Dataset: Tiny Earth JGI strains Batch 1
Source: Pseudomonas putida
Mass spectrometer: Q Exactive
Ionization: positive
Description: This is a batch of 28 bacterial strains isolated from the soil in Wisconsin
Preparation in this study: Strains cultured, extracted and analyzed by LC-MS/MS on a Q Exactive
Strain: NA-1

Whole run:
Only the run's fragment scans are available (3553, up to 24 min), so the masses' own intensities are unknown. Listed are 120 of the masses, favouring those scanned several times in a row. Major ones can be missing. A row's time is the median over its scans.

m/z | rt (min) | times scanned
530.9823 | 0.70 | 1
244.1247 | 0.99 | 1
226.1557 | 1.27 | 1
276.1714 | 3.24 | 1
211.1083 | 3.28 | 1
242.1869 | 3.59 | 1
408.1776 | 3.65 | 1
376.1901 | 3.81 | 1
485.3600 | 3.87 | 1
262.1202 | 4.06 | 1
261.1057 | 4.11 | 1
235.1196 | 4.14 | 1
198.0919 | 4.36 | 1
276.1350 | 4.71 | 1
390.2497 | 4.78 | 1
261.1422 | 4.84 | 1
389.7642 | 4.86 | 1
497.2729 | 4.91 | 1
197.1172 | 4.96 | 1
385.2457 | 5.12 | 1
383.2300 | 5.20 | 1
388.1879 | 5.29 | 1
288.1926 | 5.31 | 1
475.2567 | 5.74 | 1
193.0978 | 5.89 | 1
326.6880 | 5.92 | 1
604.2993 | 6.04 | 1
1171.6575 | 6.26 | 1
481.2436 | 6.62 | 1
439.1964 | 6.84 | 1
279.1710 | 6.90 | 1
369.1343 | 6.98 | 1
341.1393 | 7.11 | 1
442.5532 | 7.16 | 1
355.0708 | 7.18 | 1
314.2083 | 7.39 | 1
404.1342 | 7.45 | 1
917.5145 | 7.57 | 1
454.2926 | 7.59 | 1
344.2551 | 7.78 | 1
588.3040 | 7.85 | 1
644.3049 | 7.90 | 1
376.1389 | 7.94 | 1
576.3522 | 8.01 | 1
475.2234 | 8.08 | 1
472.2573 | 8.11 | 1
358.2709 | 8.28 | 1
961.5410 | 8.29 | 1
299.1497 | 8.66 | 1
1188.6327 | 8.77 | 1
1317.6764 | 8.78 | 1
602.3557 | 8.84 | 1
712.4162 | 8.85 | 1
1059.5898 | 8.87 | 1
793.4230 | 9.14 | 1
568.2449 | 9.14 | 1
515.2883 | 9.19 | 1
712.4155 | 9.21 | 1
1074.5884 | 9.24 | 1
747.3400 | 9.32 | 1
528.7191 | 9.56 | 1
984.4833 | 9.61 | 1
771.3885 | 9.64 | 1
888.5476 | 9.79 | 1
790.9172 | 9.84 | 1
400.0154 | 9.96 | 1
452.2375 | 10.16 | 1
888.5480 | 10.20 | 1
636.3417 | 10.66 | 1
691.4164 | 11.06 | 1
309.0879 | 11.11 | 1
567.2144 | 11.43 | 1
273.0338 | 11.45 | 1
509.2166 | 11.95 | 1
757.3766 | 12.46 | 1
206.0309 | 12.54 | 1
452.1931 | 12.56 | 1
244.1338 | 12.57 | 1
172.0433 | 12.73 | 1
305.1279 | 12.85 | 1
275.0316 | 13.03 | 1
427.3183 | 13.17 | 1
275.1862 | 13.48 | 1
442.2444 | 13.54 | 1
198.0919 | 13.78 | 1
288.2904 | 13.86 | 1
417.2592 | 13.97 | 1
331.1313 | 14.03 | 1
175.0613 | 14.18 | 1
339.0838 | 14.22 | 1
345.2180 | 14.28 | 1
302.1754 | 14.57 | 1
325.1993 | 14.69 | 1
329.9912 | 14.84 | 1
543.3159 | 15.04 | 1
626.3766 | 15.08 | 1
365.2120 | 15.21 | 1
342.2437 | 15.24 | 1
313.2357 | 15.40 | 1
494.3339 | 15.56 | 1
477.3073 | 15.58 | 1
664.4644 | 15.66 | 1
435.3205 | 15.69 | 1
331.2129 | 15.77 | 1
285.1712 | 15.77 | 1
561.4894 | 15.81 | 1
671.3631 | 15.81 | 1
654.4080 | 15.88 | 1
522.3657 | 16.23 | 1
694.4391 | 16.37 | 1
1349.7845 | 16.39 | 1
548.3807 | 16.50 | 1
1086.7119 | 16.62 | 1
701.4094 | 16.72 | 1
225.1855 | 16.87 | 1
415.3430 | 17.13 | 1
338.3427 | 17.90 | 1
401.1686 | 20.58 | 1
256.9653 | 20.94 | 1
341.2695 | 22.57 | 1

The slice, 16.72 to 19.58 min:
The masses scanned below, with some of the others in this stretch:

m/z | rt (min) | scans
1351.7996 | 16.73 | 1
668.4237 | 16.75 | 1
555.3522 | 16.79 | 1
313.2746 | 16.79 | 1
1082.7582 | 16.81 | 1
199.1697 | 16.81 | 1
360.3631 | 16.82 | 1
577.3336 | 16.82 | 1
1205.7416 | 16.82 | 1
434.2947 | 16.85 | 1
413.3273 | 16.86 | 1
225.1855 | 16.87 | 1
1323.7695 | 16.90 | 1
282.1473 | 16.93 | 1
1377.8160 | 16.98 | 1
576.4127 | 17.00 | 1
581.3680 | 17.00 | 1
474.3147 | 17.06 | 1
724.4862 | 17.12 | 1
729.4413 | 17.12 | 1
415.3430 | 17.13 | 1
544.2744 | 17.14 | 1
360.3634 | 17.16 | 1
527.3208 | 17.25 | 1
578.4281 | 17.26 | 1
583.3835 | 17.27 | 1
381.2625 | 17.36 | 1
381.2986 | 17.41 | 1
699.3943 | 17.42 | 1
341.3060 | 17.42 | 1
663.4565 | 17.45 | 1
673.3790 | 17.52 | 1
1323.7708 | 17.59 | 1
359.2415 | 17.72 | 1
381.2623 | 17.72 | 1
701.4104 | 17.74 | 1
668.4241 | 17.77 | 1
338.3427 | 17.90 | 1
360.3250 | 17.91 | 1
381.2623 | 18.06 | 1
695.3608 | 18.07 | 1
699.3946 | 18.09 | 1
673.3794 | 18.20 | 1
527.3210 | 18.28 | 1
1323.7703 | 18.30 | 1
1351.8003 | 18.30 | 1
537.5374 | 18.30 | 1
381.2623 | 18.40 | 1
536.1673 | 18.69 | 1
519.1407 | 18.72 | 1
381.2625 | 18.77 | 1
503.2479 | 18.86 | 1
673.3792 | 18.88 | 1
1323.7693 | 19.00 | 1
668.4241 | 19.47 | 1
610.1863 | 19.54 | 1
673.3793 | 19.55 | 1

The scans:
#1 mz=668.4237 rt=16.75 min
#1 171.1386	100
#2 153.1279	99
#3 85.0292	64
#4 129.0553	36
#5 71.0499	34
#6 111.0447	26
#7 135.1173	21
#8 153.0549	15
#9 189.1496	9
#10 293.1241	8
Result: [M+NH4]+ of C32H58O13; a weak lead is Rha-Rha-C10-C10, CCCCCCCC(CC(=O)O)OC(=O)CC(CCCCCCC)OC1OC(C)C(O)C(O)C1OC1OC(C)C(O)C(O)C1O or something close to it. Confidence 0.52.
Peaks:
- 71.0499: C4H7O+
- 85.0292: C4H5O2+
- 111.0447: C6H7O2+
- 129.0553: C6H9O3+
- 135.1173: C10H15+
- 153.0549: C8H9O3+
- 153.1279: C10H17O+
- 171.1386: C10H19O2+
- 189.1496: C10H21O3+
- 293.1241: C12H21O8+
Structure candidates for C32H58O13 [M+NH4]+, most likely first:
- Rha-Rha-C10-C10, CCCCCCCC(CC(=O)O)OC(=O)CC(CCCCCCC)OC1OC(C)C(O)C(O)C1OC1OC(C)C(O)C(O)C1O: 26%
- CCCCCCCC(CC(=O)O)OC(=O)CC(CCCCCCC)OC1OC(C)C(O)C(OC2OC(C)C(O)C(O)C2O)C1O: 15%
- something else: 59%

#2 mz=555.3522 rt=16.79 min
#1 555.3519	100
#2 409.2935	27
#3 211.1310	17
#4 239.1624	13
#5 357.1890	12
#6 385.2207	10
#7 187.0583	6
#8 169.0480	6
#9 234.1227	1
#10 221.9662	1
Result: [M+Na]+ of C28H52O9; a weak lead is CCCCCCCCCC(CC(=O)O)OC(=O)CC(CCCCCCC)OC1OC(C)C(O)C(O)C1O or something close to it. Confidence 0.52. Class: Fatty Acyls.
Peaks:
- 169.0480: C6H10NaO4+
- 187.0583: C6H12NaO5+
- 211.1310: C10H20NaO3+
- 239.1624: C12H24NaO3+
- 357.1890: C16H30NaO7+
- 385.2207: C18H34NaO7+
- 409.2935: C22H42NaO5+
- 555.3519: precursor
Structure candidates for C28H52O9 [M+Na]+, most likely first:
- CCCCCCCCCC(CC(=O)O)OC(=O)CC(CCCCCCC)OC1OC(C)C(O)C(O)C1O: 40%
- CCCCCCCCCC(CC(=O)OC(CCCCCCC)CC(=O)O)OC1OC(C)C(O)C(O)C1O: 15%
- something else: 45%

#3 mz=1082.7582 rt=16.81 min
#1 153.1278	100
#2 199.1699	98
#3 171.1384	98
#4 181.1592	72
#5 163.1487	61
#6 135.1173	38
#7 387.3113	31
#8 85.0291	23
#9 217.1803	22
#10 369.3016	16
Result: [2M+NH4]+ of C28H52O9; a weak lead is CCCCCCCCCC(CC(=O)O)OC(=O)CC(CCCCCCC)OC1OC(C)C(O)C(O)C1O or something close to it. Confidence 0.51. Class: Fatty Acyls. This ion alone may not settle the call.
Peaks:
- 85.0291: C4H5O2+
- 135.1173: C10H15+
- 153.1278: C10H17O+
- 163.1487: C12H19+
- 171.1384: C10H19O2+
- 181.1592: C12H21O+
- 199.1699: C12H23O2+
- 217.1803: C12H25O3+
- 369.3016: C22H41O4+
- 387.3113: C22H43O5+

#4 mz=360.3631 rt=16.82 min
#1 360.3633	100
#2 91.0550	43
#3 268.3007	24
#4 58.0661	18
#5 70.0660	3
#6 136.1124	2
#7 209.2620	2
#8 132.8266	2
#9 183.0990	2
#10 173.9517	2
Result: Cetalkonium, CCCCCCCCCCCCCCCC[N+](C)(C)Cc1ccccc1 or a close isomer (C25H46N, [M]+). Confidence 0.96. Class: Benzene and substituted derivatives.
Peaks:
- 58.0661: C3H8N+
- 70.0660: C4H8N+
- 91.0550: C7H7+
- 136.1124: C9H14N+
- 268.3007: C18H38N+ (C7H8 lost)
- 360.3633: precursor

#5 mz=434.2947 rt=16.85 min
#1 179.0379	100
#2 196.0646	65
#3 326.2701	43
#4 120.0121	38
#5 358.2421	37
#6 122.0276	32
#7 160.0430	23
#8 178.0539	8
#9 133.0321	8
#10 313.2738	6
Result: C22H44NO5S+; most likely C22H43NO5S as [M+H]+. No structure assigned. Confidence 0.96. Class: Carboxylic acids and derivatives.
Peaks:
- 120.0121: C3H6NO2S+
- 122.0276: C3H8NO2S+
- 133.0321: C5H9O2S+
- 160.0430: C6H10NO2S+
- 178.0539: C6H12NO3S+
- 179.0379: C6H11O4S+
- 196.0646: C6H14NO4S+
- 326.2701: C19H36NO3+
- 358.2421: C19H36NO3S+ (C3H8O2 lost)
Structure candidates for C22H43NO5S [M+H]+, most likely first:
- CCCCCCCCCCCCCCCC(=O)NC(CSCC(O)CO)C(=O)O: 50%
- CCCCCCCCCCCCCCCC(=O)NC(CSC(CO)CO)C(=O)O: 9%
- something else: 41%

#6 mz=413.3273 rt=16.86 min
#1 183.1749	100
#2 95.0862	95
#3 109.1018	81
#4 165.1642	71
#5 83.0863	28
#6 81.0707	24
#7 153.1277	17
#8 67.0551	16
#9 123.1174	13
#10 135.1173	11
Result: C24H45O5+; most likely C24H44O5 as [M+H]+. No structure assigned. Confidence 0.76. Class: Fatty Acyls.
Peaks:
- 67.0551: C5H7+
- 81.0707: C6H9+
- 83.0863: C6H11+
- 95.0862: C7H11+
- 109.1018: C8H13+
- 123.1174: C9H15+
- 135.1173: C10H15+
- 153.1277: C10H17O+
- 165.1642: C12H21+
- 183.1749: C12H23O+

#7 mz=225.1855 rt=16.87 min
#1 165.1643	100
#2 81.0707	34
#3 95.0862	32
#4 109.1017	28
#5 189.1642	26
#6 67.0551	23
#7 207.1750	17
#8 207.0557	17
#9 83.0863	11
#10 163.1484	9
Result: Tentative composition C14H25O2+. The call may need more than this one scan. Confidence 0.84.
Peaks:
- 67.0551: C5H7+
- 81.0707: C6H9+
- 83.0863: C6H11+
- 95.0862: C7H11+
- 109.1017: C8H13+
- 163.1484: C12H19+ (C2H6O2 lost)
- 165.1643: C12H21+ (C2H4O2 lost)
- 189.1642: C14H21+ (2 H2O lost)
- 207.1750: C14H23O+ (H2O lost)

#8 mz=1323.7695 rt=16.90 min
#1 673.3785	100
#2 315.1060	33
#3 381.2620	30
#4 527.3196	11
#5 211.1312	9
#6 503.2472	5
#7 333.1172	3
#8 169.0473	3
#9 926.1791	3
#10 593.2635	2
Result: The ion is C64H116NaO26+. Much of the strong signal is not assigned to this ion.

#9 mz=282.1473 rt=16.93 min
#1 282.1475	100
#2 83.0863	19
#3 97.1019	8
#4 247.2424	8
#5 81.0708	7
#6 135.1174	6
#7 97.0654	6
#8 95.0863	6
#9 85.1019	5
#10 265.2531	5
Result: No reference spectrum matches. Formula: undetermined. Low-mass fragments fit 135.1174 C10H15+, 97.1019 C7H13+, 97.0654 C6H9O+, 95.0863 C7H11+, 85.1019 C6H13+, 83.0863 C6H11+, 81.0708 C6H9+.

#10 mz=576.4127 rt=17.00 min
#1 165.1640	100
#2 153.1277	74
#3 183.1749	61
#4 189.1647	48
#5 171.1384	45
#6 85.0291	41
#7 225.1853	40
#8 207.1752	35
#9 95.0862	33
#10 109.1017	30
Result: C30H58NO9+; most likely C30H54O9 as [M+NH4]+. No structure assigned. Confidence 0.98. Class: Fatty Acyls.
Peaks:
- 85.0291: C4H5O2+
- 95.0862: C7H11+
- 109.1017: C8H13+
- 153.1277: C10H17O+
- 165.1640: C12H21+
- 171.1384: C10H19O2+
- 183.1749: C12H23O+
- 189.1647: C14H21+
- 207.1752: C14H23O+
- 225.1853: C14H25O2+
Structure candidates for C30H54O9 [M+NH4]+, most likely first:
- CCCCCCC=CCCCC(CC(=O)OC(CCCCCCC)CC(=O)O)OC1OC(C)C(O)C(O)C1O: 14%
- something else: 86%

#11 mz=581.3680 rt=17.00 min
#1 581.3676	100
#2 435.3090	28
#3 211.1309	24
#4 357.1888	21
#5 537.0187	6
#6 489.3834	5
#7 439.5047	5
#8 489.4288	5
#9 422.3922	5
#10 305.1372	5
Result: Comes out with scan 10, and the two masses fit one molecule, C30H54O9, as [M+NH4]+ there and [M+Na]+ here. So this ion is probably C30H54NaO9+.
Peaks:
- 211.1309: C10H20NaO3+
- 305.1372: C15H22NaO5+
- 357.1888: C16H30NaO7+
- 435.3090: C24H44NaO5+
- 581.3676: precursor
Structure candidates for C30H54O9 [M+Na]+, most likely first:
- CCCCCCC=CCCCC(CC(=O)OC(CCCCCCC)CC(=O)O)OC1OC(C)C(O)C(O)C1O: 13%
- something else: 87%

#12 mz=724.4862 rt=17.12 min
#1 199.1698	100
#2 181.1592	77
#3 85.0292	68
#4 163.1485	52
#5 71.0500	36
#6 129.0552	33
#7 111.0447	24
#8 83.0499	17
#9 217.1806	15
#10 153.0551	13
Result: [M+NH4]+ of C36H66O13; a weak lead is CCCCCCCCCC(CC(=O)O)OC(=O)CC(CCCCCCCCC)OC1OC(C)C(O)C(O)C1OC1OC(C)C(O)C(O)C1O or something close to it. Confidence 0.51. Class: Fatty Acyls.
Peaks:
- 71.0500: C4H7O+
- 83.0499: C5H7O+
- 85.0292: C4H5O2+
- 111.0447: C6H7O2+
- 129.0552: C6H9O3+
- 153.0551: C8H9O3+
- 163.1485: C12H19+
- 181.1592: C12H21O+
- 199.1698: C12H23O2+
- 217.1806: C12H25O3+
Structure candidates for C36H66O13 [M+NH4]+, most likely first:
- CCCCCCCCCC(CC(=O)O)OC(=O)CC(CCCCCCCCC)OC1OC(C)C(O)C(O)C1OC1OC(C)C(O)C(O)C1O: 23%
- something else: 77%

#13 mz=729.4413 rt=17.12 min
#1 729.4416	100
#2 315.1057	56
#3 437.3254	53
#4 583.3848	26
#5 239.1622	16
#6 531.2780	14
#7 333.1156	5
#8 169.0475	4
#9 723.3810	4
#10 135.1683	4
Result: Elutes with scan 12, and together they fit one molecule, C36H66O13, as [M+NH4]+ there and [M+Na]+ here. So this ion is probably C36H66NaO13+.
Peaks:
- 169.0475: C6H10NaO4+
- 239.1622: C12H24NaO3+
- 315.1057: C12H20NaO8+
- 437.3254: C24H46NaO5+
- 583.3848: C30H56NaO9+
- 729.4416: precursor
Structure candidates for C36H66O13 [M+Na]+, most likely first:
- CCCCCCCCCC(CC(=O)O)OC(=O)CC(CCCCCCCCC)OC1OC(C)C(O)C(O)C1OC1OC(C)C(O)C(O)C1O: 48%
- something else: 52%

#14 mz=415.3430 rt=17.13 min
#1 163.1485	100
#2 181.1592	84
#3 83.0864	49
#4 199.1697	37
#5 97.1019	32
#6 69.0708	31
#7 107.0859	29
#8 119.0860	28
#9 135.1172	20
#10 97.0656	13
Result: C24H47O5+; most likely C24H46O5 as [M+H]+. No structure assigned. Confidence 0.95. Class: Fatty Acyls.
Peaks:
- 69.0708: C5H9+
- 83.0864: C6H11+
- 97.0656: C6H9O+
- 97.1019: C7H13+
- 107.0859: C8H11+
- 119.0860: C9H11+
- 135.1172: C10H15+
- 163.1485: C12H19+
- 181.1592: C12H21O+
- 199.1697: C12H23O2+
Structure candidates for C24H46O5 [M+H]+, most likely first:
- 3-(12-hydroxydodecanoyloxy)dodecanoic acid, CCCCCCCCCC(CC(=O)O)OC(=O)CCCCCCCCCCCO: 18%
- 12-(12-hydroxydodecanoyloxy)dodecanoic acid, O=C(O)CCCCCCCCCCCOC(=O)CCCCCCCCCCCO: 3%
- something else: 79%

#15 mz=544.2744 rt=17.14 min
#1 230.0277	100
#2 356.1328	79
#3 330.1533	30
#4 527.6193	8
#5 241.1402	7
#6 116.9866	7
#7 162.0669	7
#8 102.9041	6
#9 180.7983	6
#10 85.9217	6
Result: Tentative composition C30H42NO6S+. Confidence 0.59.
Peaks:
- 230.0277: C12H8NO2S+
- 330.1533: C19H24NO2S+
- 356.1328: C20H22NO3S+
Structure candidates for C30H41NO6S [M+H]+, most likely first:
- Sagopilone, C=CCC1C(=O)C(C)(C)C(O)CC(=O)OC(c2ccc3sc(C)nc3c2)CC2OC2(C)CCCC(C)C1O: 36%
- something else: 64%

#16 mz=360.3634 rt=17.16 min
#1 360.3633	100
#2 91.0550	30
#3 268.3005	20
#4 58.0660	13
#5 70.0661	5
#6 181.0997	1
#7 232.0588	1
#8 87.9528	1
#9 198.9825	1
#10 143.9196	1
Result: Cetalkonium, CCCCCCCCCCCCCCCC[N+](C)(C)Cc1ccccc1 or a close isomer (C25H46N, [M]+). Confidence 0.96. Class: Benzene and substituted derivatives.
Peaks:
- 58.0660: C3H8N+
- 70.0661: C4H8N+
- 91.0550: C7H7+
- 268.3005: C18H38N+ (C7H8 lost)
- 360.3633: precursor

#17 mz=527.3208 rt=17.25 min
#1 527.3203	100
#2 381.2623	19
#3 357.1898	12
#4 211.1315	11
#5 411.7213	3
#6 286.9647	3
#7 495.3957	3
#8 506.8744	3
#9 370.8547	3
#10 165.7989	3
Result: [M+Na]+ of C26H48O9; probably Rha-C10-C10, CCCCCCCC(CC(=O)O)OC(=O)CC(CCCCCCC)OC1OC(C)C(O)C(O)C1O or a near isomer. Confidence 0.85. Class: Fatty Acyls.
Peaks:
- 211.1315: C10H20NaO3+
- 357.1898: C16H30NaO7+
- 381.2623: C20H38NaO5+
- 527.3203: precursor
Structure candidates for C26H48O9 [M+Na]+, most likely first:
- Rha-C10-C10, CCCCCCCC(CC(=O)O)OC(=O)CC(CCCCCCC)OC1OC(C)C(O)C(O)C1O: 31%
- CCCCCCCCC(OC(=O)CC(CCCCCCC)OC1OC(C)C(O)C(O)C1O)C(=O)O: 4%
- something else: 65%

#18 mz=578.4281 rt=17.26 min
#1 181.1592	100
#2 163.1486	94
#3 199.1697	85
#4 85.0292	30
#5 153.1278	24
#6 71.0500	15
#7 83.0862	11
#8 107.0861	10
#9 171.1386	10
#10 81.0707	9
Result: C30H60NO9+; most likely C30H56O9 as [M+NH4]+. No structure assigned. Confidence 0.94.
Peaks:
- 71.0500: C4H7O+
- 81.0707: C6H9+
- 83.0862: C6H11+
- 85.0292: C4H5O2+
- 107.0861: C8H11+
- 153.1278: C10H17O+
- 163.1486: C12H19+
- 171.1386: C10H19O2+
- 181.1592: C12H21O+
- 199.1697: C12H23O2+
Structure candidates for C30H56O9 [M+NH4]+, most likely first:
- CCCCCCCCCC(CC(=O)O)OC(=O)CC(CCCCCCCCC)OC1OC(C)C(O)C(O)C1O: 27%
- something else: 73%

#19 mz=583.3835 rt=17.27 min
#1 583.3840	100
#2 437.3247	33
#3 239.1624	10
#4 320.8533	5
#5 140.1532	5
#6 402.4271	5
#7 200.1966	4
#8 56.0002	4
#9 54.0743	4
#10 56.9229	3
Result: Appears at about the same time as scan 18, and together they fit one molecule, C30H56O9, as [M+NH4]+ there and [M+Na]+ here. The ion is then C30H56NaO9+.
Peaks:
- 239.1624: C12H24NaO3+
- 437.3247: C24H46NaO5+
- 583.3840: precursor

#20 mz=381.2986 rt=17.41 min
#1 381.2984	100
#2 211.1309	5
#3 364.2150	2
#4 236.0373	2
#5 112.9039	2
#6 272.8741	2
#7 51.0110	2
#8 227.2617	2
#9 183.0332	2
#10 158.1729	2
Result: The ion is C21H42NaO4+. This ion alone may not settle the call.

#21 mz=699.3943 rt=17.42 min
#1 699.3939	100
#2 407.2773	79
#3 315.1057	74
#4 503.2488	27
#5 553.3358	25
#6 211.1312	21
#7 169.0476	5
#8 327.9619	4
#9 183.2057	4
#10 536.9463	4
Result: C34H60NaO13+; most likely C34H60O13 as [M+Na]+. No structure assigned. Confidence 0.94. Class: Fatty Acyls.
Peaks:
- 169.0476: C6H10NaO4+
- 211.1312: C10H20NaO3+
- 315.1057: C12H20NaO8+
- 407.2773: C22H40NaO5+
- 503.2488: C22H40NaO11+
- 553.3358: C28H50NaO9+
- 699.3939: precursor
Structure candidates for C34H60O13 [M+Na]+, most likely first:
- CCCCCCCC=CC(CC(=O)O)OC(=O)CC(CCCCCCC)OC1OC(C)C(O)C(O)C1OC1OC(C)C(O)C(O)C1O (in silico): 12%
- something else: 88%

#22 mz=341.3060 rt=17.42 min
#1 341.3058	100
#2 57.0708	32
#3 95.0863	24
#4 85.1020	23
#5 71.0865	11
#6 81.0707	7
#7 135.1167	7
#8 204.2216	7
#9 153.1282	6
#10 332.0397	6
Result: The ion is C21H41O3+. Confidence 1.00. Class: Glycerolipids. May be an in-source fragment.
Peaks:
- 57.0708: C4H9+
- 71.0865: C5H11+
- 81.0707: C6H9+
- 85.1020: C6H13+
- 95.0863: C7H11+
- 135.1167: C10H15+
- 153.1282: C10H17O+
- 341.3058: precursor

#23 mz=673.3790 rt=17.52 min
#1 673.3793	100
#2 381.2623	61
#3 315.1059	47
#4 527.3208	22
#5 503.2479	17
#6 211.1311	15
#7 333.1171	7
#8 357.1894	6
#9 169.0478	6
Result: [M+Na]+ of C32H58O13; a weak lead is Rha-Rha-C10-C10, CCCCCCCC(CC(=O)O)OC(=O)CC(CCCCCCC)OC1OC(C)C(O)C(O)C1OC1OC(C)C(O)C(O)C1O or something close to it. Confidence 0.66. Class: Fatty Acyls.
Peaks:
- 169.0478: C6H10NaO4+
- 211.1311: C10H20NaO3+
- 315.1059: C12H20NaO8+
- 333.1171: C12H22NaO9+
- 357.1894: C16H30NaO7+
- 381.2623: C20H38NaO5+
- 503.2479: C22H40NaO11+
- 527.3208: C26H48NaO9+
- 673.3793: precursor

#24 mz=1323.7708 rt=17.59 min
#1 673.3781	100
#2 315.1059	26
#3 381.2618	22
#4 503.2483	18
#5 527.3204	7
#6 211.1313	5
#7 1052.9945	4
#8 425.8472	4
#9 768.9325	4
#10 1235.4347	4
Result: The ion is C64H116NaO26+. Much of the strong signal is not assigned to this ion.

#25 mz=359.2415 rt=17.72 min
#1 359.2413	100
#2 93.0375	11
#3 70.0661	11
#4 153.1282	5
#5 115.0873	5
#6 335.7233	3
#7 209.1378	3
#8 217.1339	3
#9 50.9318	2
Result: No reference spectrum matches. Formula: undetermined. Low-mass fragments fit 153.1282 C10H17O+, 115.0873 C5H11N2O+.

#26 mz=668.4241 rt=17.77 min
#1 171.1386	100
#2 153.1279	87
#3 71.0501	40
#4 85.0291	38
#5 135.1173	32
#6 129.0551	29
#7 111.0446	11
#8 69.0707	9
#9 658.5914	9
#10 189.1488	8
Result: [M+NH4]+ of C32H58O13; a weak lead is Rha-Rha-C10-C10, CCCCCCCC(CC(=O)O)OC(=O)CC(CCCCCCC)OC1OC(C)C(O)C(O)C1OC1OC(C)C(O)C(O)C1O or something close to it. Confidence 0.52.
Peaks:
- 69.0707: C5H9+
- 71.0501: C4H7O+
- 85.0291: C4H5O2+
- 111.0446: C6H7O2+
- 129.0551: C6H9O3+
- 135.1173: C10H15+
- 153.1279: C10H17O+
- 171.1386: C10H19O2+
- 189.1488: C10H21O3+
Structure candidates for C32H58O13 [M+NH4]+, most likely first:
- Rha-Rha-C10-C10, CCCCCCCC(CC(=O)O)OC(=O)CC(CCCCCCC)OC1OC(C)C(O)C(O)C1OC1OC(C)C(O)C(O)C1O: 26%
- CCCCCCCC(CC(=O)O)OC(=O)CC(CCCCCCC)OC1OC(C)C(O)C(OC2OC(C)C(O)C(O)C2O)C1O: 15%
- something else: 59%

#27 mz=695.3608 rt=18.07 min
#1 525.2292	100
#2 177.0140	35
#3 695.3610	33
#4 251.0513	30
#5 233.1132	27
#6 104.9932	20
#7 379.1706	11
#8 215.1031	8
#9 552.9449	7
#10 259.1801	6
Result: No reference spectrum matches. Formula: undetermined.

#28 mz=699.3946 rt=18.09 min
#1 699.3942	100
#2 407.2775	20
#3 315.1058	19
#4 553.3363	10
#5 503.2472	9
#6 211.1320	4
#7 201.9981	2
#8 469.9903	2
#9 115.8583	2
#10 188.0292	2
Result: C34H60NaO13+; most likely C34H60O13 as [M+Na]+. No structure assigned. Confidence 0.93. Class: Fatty Acyls.
Peaks:
- 211.1320: C10H20NaO3+
- 315.1058: C12H20NaO8+
- 407.2775: C22H40NaO5+
- 503.2472: C22H40NaO11+
- 553.3363: C28H50NaO9+
- 699.3942: precursor
Structure candidates for C34H60O13 [M+Na]+, most likely first:
- CCCCCCCC=CC(CC(=O)O)OC(=O)CC(CCCCCCC)OC1OC(C)C(O)C(O)C1OC1OC(C)C(O)C(O)C1O (in silico): 12%
- something else: 88%

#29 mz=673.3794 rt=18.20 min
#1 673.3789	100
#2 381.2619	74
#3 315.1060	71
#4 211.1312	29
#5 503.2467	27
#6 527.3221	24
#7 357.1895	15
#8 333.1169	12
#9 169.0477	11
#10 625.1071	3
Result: [M+Na]+ of C32H58O13; a weak lead is Rha-Rha-C10-C10, CCCCCCCC(CC(=O)O)OC(=O)CC(CCCCCCC)OC1OC(C)C(O)C(O)C1OC1OC(C)C(O)C(O)C1O or something close to it. Confidence 0.65. Class: Fatty Acyls.
Peaks:
- 169.0477: C6H10NaO4+
- 211.1312: C10H20NaO3+
- 315.1060: C12H20NaO8+
- 333.1169: C12H22NaO9+
- 357.1895: C16H30NaO7+
- 381.2619: C20H38NaO5+
- 527.3221: C26H48NaO9+
- 673.3789: precursor

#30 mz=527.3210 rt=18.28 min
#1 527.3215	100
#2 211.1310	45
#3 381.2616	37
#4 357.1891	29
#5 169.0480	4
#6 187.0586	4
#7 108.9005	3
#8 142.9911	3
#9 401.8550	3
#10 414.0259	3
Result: Rha-C10-C10, CCCCCCCC(CC(=O)O)OC(=O)CC(CCCCCCC)OC1OC(C)C(O)C(O)C1O or a close isomer (C26H48O9, [M+Na]+). Confidence 0.92. Class: Fatty Acyls.
Peaks:
- 169.0480: C6H10NaO4+
- 187.0586: C6H12NaO5+
- 211.1310: C10H20NaO3+
- 357.1891: C16H30NaO7+
- 381.2616: C20H38NaO5+
- 527.3215: precursor
Structure candidates for C26H48O9 [M+Na]+, most likely first:
- Rha-C10-C10, CCCCCCCC(CC(=O)O)OC(=O)CC(CCCCCCC)OC1OC(C)C(O)C(O)C1O: 47%
- something else: 53%

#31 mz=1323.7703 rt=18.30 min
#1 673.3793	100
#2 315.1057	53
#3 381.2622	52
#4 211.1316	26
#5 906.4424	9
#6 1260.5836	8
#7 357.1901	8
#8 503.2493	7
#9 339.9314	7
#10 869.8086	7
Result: The ion is C64H116NaO26+. Confidence 0.93. Class: Fatty Acyls.
Peaks:
- 211.1316: C10H20NaO3+
- 315.1057: C12H20NaO8+
- 357.1901: C16H30NaO7+
- 381.2622: C20H38NaO5+

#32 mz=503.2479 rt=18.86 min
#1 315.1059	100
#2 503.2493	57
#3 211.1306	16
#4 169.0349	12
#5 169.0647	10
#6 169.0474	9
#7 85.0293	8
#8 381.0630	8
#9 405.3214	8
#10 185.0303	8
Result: Tentative composition C22H40NaO11+. May be an in-source fragment. Confidence 0.80.
Peaks:
- 85.0293: C4H5O2+
- 169.0349: C4H9O7+
- 169.0474: C6H10NaO4+
- 169.0647: C12H9O+
- 185.0303: C4H9O8+
- 211.1306: C10H20NaO3+
- 315.1059: C12H20NaO8+
- 503.2493: precursor

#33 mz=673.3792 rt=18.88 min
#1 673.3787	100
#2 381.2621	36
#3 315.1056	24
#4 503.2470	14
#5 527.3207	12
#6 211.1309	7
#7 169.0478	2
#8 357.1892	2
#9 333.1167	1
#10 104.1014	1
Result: [M+Na]+ of C32H58O13; a weak lead is Rha-Rha-C10-C10, CCCCCCCC(CC(=O)O)OC(=O)CC(CCCCCCC)OC1OC(C)C(O)C(O)C1OC1OC(C)C(O)C(O)C1O or something close to it. Confidence 0.65. Class: Fatty Acyls.
Peaks:
- 169.0478: C6H10NaO4+
- 211.1309: C10H20NaO3+
- 315.1056: C12H20NaO8+
- 357.1892: C16H30NaO7+
- 381.2621: C20H38NaO5+
- 503.2470: C22H40NaO11+
- 527.3207: C26H48NaO9+
- 673.3787: precursor

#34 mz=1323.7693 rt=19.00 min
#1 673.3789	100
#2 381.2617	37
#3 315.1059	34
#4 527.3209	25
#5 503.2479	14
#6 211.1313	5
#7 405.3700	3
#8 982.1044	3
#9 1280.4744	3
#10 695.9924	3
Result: The ion is C64H116NaO26+. Much of the strong signal is not assigned to this ion.

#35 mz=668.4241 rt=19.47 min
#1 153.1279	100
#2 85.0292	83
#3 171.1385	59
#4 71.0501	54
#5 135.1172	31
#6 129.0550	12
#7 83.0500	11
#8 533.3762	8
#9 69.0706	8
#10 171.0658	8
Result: [M+NH4]+ of C32H58O13; a weak lead is Rha-Rha-C10-C10, CCCCCCCC(CC(=O)O)OC(=O)CC(CCCCCCC)OC1OC(C)C(O)C(O)C1OC1OC(C)C(O)C(O)C1O or something close to it. Confidence 0.52.
Peaks:
- 69.0706: C5H9+
- 71.0501: C4H7O+
- 83.0500: C5H7O+
- 85.0292: C4H5O2+
- 129.0550: C6H9O3+
- 135.1172: C10H15+
- 153.1279: C10H17O+
- 171.0658: C8H11O4+
- 171.1385: C10H19O2+
Structure candidates for C32H58O13 [M+NH4]+, most likely first:
- Rha-Rha-C10-C10, CCCCCCCC(CC(=O)O)OC(=O)CC(CCCCCCC)OC1OC(C)C(O)C(O)C1OC1OC(C)C(O)C(O)C1O: 26%
- CCCCCCCC(CC(=O)O)OC(=O)CC(CCCCCCC)OC1OC(C)C(O)C(OC2OC(C)C(O)C(O)C2O)C1O: 15%
- something else: 59%

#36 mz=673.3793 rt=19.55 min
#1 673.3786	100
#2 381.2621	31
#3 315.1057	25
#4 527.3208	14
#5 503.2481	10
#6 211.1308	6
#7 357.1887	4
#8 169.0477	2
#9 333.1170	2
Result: [M+Na]+ of C32H58O13; a weak lead is Rha-Rha-C10-C10, CCCCCCCC(CC(=O)O)OC(=O)CC(CCCCCCC)OC1OC(C)C(O)C(O)C1OC1OC(C)C(O)C(O)C1O or something close to it. Confidence 0.66. Class: Fatty Acyls.
Peaks:
- 169.0477: C6H10NaO4+
- 211.1308: C10H20NaO3+
- 315.1057: C12H20NaO8+
- 333.1170: C12H22NaO9+
- 381.2621: C20H38NaO5+
- 503.2481: C22H40NaO11+
- 527.3208: C26H48NaO9+
- 673.3786: precursor

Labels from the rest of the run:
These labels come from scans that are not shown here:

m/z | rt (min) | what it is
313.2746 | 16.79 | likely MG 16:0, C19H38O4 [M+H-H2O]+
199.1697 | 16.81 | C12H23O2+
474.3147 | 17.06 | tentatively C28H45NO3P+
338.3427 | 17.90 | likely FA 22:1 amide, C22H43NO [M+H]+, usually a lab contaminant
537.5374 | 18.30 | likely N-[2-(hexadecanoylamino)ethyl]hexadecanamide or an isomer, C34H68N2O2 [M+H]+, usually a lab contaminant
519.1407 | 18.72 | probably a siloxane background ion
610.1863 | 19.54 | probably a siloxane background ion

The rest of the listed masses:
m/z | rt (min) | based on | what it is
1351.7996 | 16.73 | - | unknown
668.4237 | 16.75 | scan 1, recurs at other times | tentatively Rha-Rha-C10-C10 or an isomer, C32H58O13 [M+NH4]+ (perhaps background, or a peak's tail)
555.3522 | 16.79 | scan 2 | tentatively CCCCCCCCCC(CC(=O)O)OC(=O)CC(CCCCCCC)OC1OC(C)C(O)C(O)C1O or an isomer, C28H52O9 [M+Na]+
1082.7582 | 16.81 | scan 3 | tentatively CCCCCCCCCC(CC(=O)O)OC(=O)CC(CCCCCCC)OC1OC(C)C(O)C(O)C1O or an isomer, C28H52O9 [2M+NH4]+
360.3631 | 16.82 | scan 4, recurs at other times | Cetalkonium or an isomer, C25H46N [M]+, usually a lab contaminant (perhaps background, or a peak's tail)
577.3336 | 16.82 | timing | probably [M+2Na-H]+ of the molecule that gives 555.3522 (C28H52O9)
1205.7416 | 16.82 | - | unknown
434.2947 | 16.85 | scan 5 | probably C22H43NO5S [M+H]+
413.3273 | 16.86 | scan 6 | probably C24H44O5 [M+H]+
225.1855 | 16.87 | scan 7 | tentatively C14H25O2+
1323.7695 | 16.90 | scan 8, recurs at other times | probably C64H116NaO26+ (the spectrum may be mixed) (perhaps background, or a peak's tail)
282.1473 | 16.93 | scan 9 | unknown
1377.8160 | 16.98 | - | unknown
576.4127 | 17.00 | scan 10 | probably C30H54O9 [M+NH4]+
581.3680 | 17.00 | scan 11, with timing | probably [M+Na]+ of the molecule that gives 576.4127 (C30H54O9)
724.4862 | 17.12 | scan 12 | tentatively CCCCCCCCCC(CC(=O)O)OC(=O)CC(CCCCCCCCC)OC1OC(C)C(O)C(O)C1OC1OC(C)C(O)C(O)C1O or an isomer, C36H66O13 [M+NH4]+
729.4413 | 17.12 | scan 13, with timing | probably [M+Na]+ of the molecule that gives 724.4862 (C36H66O13)
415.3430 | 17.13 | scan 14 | probably C24H46O5 [M+H]+
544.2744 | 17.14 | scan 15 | tentatively C30H42NO6S+
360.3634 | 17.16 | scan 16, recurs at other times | Cetalkonium or an isomer, C25H46N [M]+, usually a lab contaminant (perhaps background, or a peak's tail)
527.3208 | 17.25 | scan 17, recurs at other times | likely Rha-C10-C10 or an isomer, C26H48O9 [M+Na]+ (perhaps background, or a peak's tail)
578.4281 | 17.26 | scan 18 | probably C30H56O9 [M+NH4]+
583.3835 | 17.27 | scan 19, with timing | probably [M+Na]+ of the molecule that gives 578.4281 (C30H56O9)
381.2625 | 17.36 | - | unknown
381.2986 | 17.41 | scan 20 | probably C21H42NaO4+
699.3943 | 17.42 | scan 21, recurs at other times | probably C34H60O13 [M+Na]+ (perhaps background, or a peak's tail)
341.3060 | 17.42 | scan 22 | C21H41O3+
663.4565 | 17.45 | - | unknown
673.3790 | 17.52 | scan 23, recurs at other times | tentatively Rha-Rha-C10-C10 or an isomer, C32H58O13 [M+Na]+ (perhaps background, or a peak's tail)
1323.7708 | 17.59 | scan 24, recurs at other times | probably C64H116NaO26+ (the spectrum may be mixed) (perhaps background, or a peak's tail)
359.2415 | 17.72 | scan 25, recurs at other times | unknown (perhaps background, or a peak's tail)
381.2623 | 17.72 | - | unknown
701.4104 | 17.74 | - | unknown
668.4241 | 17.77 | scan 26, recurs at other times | tentatively Rha-Rha-C10-C10 or an isomer, C32H58O13 [M+NH4]+ (perhaps background, or a peak's tail)
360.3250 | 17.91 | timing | probably [M+Na]+ of the molecule that gives 338.3427 (likely FA 22:1 amide), usually a lab contaminant
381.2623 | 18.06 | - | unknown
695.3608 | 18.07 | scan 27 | unknown
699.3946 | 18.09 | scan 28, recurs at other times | probably C34H60O13 [M+Na]+ (perhaps background, or a peak's tail)
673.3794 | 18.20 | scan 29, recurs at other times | tentatively Rha-Rha-C10-C10 or an isomer, C32H58O13 [M+Na]+ (perhaps background, or a peak's tail)
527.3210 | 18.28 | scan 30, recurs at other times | Rha-C10-C10 or an isomer, C26H48O9 [M+Na]+ (perhaps background, or a peak's tail)
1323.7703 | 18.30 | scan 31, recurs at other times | C64H116NaO26+ (perhaps background, or a peak's tail)
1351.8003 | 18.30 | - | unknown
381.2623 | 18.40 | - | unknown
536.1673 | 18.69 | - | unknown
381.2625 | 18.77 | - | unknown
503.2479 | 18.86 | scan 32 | tentatively C22H40NaO11+
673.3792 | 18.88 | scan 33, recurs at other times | tentatively Rha-Rha-C10-C10 or an isomer, C32H58O13 [M+Na]+ (perhaps background, or a peak's tail)
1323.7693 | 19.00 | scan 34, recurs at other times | probably C64H116NaO26+ (the spectrum may be mixed) (perhaps background, or a peak's tail)
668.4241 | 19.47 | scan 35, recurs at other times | tentatively Rha-Rha-C10-C10 or an isomer, C32H58O13 [M+NH4]+ (perhaps background, or a peak's tail)
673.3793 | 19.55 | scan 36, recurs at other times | tentatively Rha-Rha-C10-C10 or an isomer, C32H58O13 [M+Na]+ (perhaps background, or a peak's tail)

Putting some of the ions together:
- At 16.79 min, 2 masses probably come from one molecule, tentatively CCCCCCCCCC(CC(=O)O)OC(=O)CC(CCCCCCC)OC1OC(C)C(O)C(O)C1O or an isomer (C28H52O9): 555.3522 [M+Na]+ and 577.3336 [M+2Na-H]+.
- At 17.00 min, 2 masses probably come from one molecule, C30H54O9: 576.4127 [M+NH4]+ and 581.3680 [M+Na]+.
- At 17.12 min, 2 masses probably come from one molecule, tentatively CCCCCCCCCC(CC(=O)O)OC(=O)CC(CCCCCCCCC)OC1OC(C)C(O)C(O)C1OC1OC(C)C(O)C(O)C1O or an isomer (C36H66O13): 724.4862 [M+NH4]+ and 729.4413 [M+Na]+.
- At 17.26 min, 2 masses probably come from one molecule, C30H56O9: 578.4281 [M+NH4]+ and 583.3835 [M+Na]+.
- At 17.90 min, 2 masses probably come from one molecule, likely FA 22:1 amide (C22H43NO), usually a lab contaminant: 338.3427 [M+H]+ and 360.3250 [M+Na]+.